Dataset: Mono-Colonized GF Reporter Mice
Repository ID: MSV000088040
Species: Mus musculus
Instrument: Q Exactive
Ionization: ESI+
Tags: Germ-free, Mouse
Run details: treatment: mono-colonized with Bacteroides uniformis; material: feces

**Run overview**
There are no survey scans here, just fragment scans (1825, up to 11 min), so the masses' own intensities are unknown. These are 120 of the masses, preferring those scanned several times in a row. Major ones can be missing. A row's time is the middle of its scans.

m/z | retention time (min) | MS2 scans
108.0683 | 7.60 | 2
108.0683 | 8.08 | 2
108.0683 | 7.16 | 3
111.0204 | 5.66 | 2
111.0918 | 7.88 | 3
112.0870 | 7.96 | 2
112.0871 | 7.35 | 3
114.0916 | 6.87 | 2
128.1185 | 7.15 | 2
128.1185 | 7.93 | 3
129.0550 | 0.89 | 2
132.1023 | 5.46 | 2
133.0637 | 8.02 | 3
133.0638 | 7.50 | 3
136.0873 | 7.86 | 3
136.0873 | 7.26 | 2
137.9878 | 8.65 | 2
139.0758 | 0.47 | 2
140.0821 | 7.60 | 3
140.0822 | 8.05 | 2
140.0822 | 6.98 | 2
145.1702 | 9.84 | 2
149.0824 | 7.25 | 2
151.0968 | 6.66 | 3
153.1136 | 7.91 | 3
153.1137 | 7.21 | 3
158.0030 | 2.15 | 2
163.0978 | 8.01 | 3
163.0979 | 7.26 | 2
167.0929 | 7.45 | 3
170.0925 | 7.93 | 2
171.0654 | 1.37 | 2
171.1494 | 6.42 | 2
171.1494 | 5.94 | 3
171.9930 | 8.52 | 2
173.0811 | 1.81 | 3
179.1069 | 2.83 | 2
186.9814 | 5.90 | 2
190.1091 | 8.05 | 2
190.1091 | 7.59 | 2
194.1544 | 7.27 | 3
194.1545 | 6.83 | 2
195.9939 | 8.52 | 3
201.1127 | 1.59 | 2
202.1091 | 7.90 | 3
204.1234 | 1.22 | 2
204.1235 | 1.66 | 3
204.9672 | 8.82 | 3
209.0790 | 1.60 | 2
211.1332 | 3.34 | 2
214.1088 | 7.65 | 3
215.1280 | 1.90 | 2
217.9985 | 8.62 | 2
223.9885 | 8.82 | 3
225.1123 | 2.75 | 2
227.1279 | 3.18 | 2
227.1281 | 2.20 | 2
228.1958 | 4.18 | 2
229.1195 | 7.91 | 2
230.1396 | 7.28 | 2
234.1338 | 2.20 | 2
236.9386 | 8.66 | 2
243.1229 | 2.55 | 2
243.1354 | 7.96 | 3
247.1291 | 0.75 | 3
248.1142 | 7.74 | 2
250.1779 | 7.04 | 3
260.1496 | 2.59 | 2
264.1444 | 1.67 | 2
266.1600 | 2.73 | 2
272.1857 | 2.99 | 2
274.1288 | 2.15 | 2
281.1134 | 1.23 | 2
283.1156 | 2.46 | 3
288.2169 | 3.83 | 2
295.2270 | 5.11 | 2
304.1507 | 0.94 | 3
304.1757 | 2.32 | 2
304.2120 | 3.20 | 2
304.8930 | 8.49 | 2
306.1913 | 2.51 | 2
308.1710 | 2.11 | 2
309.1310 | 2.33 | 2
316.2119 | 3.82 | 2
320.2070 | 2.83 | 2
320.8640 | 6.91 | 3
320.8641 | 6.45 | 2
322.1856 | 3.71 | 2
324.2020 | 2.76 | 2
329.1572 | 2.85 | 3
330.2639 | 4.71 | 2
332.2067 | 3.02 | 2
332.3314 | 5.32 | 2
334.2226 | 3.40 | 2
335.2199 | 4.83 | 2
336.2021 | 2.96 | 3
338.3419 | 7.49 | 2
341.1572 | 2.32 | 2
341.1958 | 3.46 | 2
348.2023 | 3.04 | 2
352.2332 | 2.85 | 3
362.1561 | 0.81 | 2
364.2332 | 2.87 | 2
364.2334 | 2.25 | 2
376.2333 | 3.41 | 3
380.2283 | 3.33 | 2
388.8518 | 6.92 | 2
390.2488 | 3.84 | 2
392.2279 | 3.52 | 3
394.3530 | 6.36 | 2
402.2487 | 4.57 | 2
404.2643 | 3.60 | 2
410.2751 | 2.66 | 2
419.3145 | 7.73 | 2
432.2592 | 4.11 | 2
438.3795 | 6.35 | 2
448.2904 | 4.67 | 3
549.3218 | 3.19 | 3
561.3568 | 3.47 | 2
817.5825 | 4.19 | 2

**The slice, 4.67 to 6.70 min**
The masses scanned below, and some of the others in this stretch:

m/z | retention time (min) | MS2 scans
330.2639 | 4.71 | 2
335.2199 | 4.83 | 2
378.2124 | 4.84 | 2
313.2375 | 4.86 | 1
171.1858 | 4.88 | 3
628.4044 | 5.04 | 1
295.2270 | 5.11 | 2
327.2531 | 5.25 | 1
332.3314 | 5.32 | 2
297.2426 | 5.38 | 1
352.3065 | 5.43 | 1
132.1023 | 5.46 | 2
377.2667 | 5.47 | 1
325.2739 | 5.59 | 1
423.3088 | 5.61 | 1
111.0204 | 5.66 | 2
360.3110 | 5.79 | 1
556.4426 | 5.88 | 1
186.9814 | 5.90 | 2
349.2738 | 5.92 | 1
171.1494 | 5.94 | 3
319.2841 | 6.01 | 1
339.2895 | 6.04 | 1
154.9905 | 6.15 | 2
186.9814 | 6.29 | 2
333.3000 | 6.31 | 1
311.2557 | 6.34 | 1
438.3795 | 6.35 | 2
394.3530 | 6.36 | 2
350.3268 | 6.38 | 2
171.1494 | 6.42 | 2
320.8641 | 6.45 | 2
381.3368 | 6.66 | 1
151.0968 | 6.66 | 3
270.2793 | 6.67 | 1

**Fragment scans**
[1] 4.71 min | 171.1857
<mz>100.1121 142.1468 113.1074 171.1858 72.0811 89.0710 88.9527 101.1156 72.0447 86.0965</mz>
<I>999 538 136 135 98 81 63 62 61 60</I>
Ion C10H23N2+, likely [M+H]+ of C10H22N2; structure open.
Peak formulas, by exact mass: 72.0811 = C4H10N+ (C6H13N lost) | 86.0965 = C5H12N+ (C5H11N lost) | 100.1121 = C6H14N+ (C4H9N lost) | 113.1074 = C6H13N2+ (C4H10 lost) | 171.1858 = C10H23N2+ precursor
Possible structures for C10H22N2 [M+H]+ (probability): N,N,N',N'-tetraethylethene-1,2-diamine, CCN(C=CN(CC)CC)CC (0.17) | not listed (0.83)

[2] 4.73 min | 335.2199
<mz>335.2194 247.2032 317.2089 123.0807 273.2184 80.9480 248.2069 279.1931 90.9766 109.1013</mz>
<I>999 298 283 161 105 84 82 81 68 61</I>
Ion C18H32NaO4+, likely [M+Na]+ of C18H32O4; structure open.
Peak formulas, by exact mass: 109.1013 = C8H13+ | 247.2032 = C15H28NaO+ (C3H4O3 lost) | 273.2184 = C17H30NaO+ (CH2O3 lost) | 279.1931 = C15H28NaO3+ (C3H4O lost) | 317.2089 = C18H30NaO3+ (H2O lost) | 335.2194 = C18H32NaO4+ precursor

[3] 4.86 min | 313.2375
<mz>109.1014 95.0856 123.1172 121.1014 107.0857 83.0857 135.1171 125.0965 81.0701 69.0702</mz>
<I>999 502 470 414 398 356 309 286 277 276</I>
Comes out with scan 2, and together they fit one molecule, C18H32O4, as [M+Na]+ there and [M+H]+ here. That would make the ion C18H33O4+.
Peak formulas, by exact mass: 69.0702 = C5H9+ | 81.0701 = C6H9+ | 83.0857 = C6H11+ | 95.0856 = C7H11+ | 107.0857 = C8H11+ | 109.1014 = C8H13+ | 123.1172 = C9H15+ | 125.0965 = C8H13O+ | 135.1171 = C10H15+

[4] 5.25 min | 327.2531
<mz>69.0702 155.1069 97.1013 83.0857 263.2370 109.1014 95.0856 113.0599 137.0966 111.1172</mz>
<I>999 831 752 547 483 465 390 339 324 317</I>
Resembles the [M+H]+ spectrum of FA 18:2 (m/z 281.2475); the precursor differs by +CH2O2. (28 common, 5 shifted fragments) Likely C19H34O4, observed as [M+H]+. The formula is firmer than the structure.
Peak formulas, by exact mass: 69.0702 = C5H9+ | 83.0857 = C6H11+ | 95.0856 = C7H11+ | 97.1013 = C7H13+ | 109.1014 = C8H13+ | 111.1172 = C8H15+ | 113.0599 = C6H9O2+ | 137.0966 = C9H13O+ | 155.1069 = C9H15O2+ | 263.2370 = C18H31O+ (CH2O2 + H2O lost)

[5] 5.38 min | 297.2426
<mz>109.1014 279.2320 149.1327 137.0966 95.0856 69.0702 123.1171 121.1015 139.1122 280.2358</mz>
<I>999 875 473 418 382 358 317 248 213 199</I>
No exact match. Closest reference: FA 18:1 ([M+H-H2O]+ 265.2526), shifted by +31.9898 (+O2). 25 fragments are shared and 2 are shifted. That gives C18H33O3+. Treat the relationship as a lead only.
Peak formulas, by exact mass: 69.0702 = C5H9+ | 95.0856 = C7H11+ | 109.1014 = C8H13+ | 123.1171 = C9H15+ | 139.1122 = C9H15O+ | 149.1327 = C11H17+ | 279.2320 = C18H31O2+ (H2O lost)

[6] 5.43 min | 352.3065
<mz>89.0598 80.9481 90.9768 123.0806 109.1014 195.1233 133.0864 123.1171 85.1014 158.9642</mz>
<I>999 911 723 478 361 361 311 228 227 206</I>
Ion C18H42NO5+, likely [M+NH4]+ of C18H38O5; structure open. Likely class: Organooxygen compounds.
Peak formulas, by exact mass: 85.1014 = C6H13+ | 109.1014 = C8H13+ | 123.1171 = C9H15+ | 195.1233 = C8H19O5+

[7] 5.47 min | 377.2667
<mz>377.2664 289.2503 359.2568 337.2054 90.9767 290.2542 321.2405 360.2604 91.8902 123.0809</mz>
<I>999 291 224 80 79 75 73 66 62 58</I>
Ion C21H38NaO4+, likely [M+Na]+ of C21H38O4; structure open.
Peak formulas, by exact mass: 289.2503 = C18H34NaO+ (C3H4O3 lost) | 321.2405 = C18H34NaO3+ (C3H4O lost) | 359.2568 = C21H36NaO3+ (H2O lost) | 377.2664 = C21H38NaO4+ precursor

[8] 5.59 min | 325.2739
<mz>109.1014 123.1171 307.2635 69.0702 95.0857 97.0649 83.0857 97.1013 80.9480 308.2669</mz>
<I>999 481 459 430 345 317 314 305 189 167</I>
Level 3: related to FA 16:1, with +C4H6O (+70.0419 Da). (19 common, 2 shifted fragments) Ion C20H37O3+, neutral C20H36O3. The scaffold is a hypothesis.
Peak formulas, by exact mass: 69.0702 = C5H9+ | 83.0857 = C6H11+ | 95.0857 = C7H11+ | 97.0649 = C6H9O+ | 97.1013 = C7H13+ | 109.1014 = C8H13+ | 123.1171 = C9H15+ | 307.2635 = C20H35O2+ (H2O lost)

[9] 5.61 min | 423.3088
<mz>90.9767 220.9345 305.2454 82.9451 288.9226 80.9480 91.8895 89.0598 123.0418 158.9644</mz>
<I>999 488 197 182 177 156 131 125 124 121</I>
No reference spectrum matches. Formula: undetermined. Low-mass fragments fit 89.0598 C4H9O2+.

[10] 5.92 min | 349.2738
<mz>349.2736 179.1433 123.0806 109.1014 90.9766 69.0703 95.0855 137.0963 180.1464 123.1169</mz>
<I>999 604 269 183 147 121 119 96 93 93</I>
The ion is C22H37O3+.
Peak formulas, by exact mass: 69.0703 = C5H9+ | 95.0855 = C7H11+ | 109.1014 = C8H13+ | 123.1169 = C9H15+ | 137.0963 = C9H13O+ | 179.1433 = C12H19O+ | 349.2736 = C22H37O3+ precursor

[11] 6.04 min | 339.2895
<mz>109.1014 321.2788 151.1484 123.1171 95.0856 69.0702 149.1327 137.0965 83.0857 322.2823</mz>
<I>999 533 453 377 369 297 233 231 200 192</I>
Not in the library, but it fragments like FA 18:2 offset by +58.0419 = +C3H6O. 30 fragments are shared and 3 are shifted. So [M+H]+ of C21H38O3. The link is tentative.
Peak formulas, by exact mass: 69.0702 = C5H9+ | 83.0857 = C6H11+ | 95.0856 = C7H11+ | 109.1014 = C8H13+ | 123.1171 = C9H15+ | 137.0965 = C9H13O+ | 149.1327 = C11H17+ | 151.1484 = C11H19+ | 321.2788 = C21H37O2+ (H2O lost)

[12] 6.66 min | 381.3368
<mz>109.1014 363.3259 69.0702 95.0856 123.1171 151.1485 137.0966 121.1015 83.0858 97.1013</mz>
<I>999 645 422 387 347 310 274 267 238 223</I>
The ion is C24H45O3+.
Peak formulas, by exact mass: 69.0702 = C5H9+ | 83.0858 = C6H11+ | 95.0856 = C7H11+ | 97.1013 = C7H13+ | 109.1014 = C8H13+ | 123.1171 = C9H15+ | 137.0966 = C9H13O+ | 151.1485 = C11H19+ | 363.3259 = C24H43O2+ (H2O lost)

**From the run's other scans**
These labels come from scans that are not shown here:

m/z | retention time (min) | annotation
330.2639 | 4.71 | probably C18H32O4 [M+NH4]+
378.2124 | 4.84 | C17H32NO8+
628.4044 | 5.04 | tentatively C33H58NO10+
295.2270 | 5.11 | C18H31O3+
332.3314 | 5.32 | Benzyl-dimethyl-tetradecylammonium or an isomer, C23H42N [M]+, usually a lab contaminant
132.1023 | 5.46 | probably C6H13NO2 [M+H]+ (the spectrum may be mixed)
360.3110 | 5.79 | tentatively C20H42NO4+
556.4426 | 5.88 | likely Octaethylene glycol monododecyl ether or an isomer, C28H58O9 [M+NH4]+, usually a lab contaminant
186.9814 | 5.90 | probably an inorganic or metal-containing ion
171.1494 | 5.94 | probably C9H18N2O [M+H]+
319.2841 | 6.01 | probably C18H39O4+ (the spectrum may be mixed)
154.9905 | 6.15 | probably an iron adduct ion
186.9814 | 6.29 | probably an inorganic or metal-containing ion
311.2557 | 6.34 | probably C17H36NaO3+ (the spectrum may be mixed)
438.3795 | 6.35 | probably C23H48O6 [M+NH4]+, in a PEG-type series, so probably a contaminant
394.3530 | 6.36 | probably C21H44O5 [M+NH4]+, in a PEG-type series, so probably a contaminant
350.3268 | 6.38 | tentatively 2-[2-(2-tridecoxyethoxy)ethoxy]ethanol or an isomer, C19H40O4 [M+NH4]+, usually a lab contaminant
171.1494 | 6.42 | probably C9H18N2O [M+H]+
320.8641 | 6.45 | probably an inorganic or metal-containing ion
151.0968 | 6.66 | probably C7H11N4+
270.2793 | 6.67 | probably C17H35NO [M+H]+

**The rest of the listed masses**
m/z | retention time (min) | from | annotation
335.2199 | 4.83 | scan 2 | probably C18H32O4 [M+Na]+
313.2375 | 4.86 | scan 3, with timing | probably [M+H]+ of the molecule that gives 335.2199 (C18H32O4)
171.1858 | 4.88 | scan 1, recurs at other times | probably C10H22N2 [M+H]+ (perhaps background, or a peak's tail)
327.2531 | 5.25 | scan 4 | probably C19H34O4 [M+H]+
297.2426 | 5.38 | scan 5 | C18H33O3+
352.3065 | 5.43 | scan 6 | probably C18H38O5 [M+NH4]+
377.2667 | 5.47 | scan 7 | probably C21H38O4 [M+Na]+
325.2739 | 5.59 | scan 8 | C20H37O3+
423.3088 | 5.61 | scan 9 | no label
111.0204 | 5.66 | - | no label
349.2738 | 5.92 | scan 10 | C22H37O3+
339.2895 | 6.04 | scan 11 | probably C21H38O3 [M+H]+
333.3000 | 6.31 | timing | probably [M+H]+ of the molecule that gives 350.3268 (tentatively 2-[2-(2-tridecoxyethoxy)ethoxy]ethanol or an isomer), usually a lab contaminant
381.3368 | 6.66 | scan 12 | C24H45O3+

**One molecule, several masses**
- At 4.83 min, 2 masses probably come from one molecule, C18H32O4: 335.2199 [M+Na]+ and 313.2375 [M+H]+.
- At 6.38 min, 2 masses probably come from one molecule, tentatively 2-[2-(2-tridecoxyethoxy)ethoxy]ethanol or an isomer (C19H40O4), usually a lab contaminant: 350.3268 [M+NH4]+ and 333.3000 [M+H]+.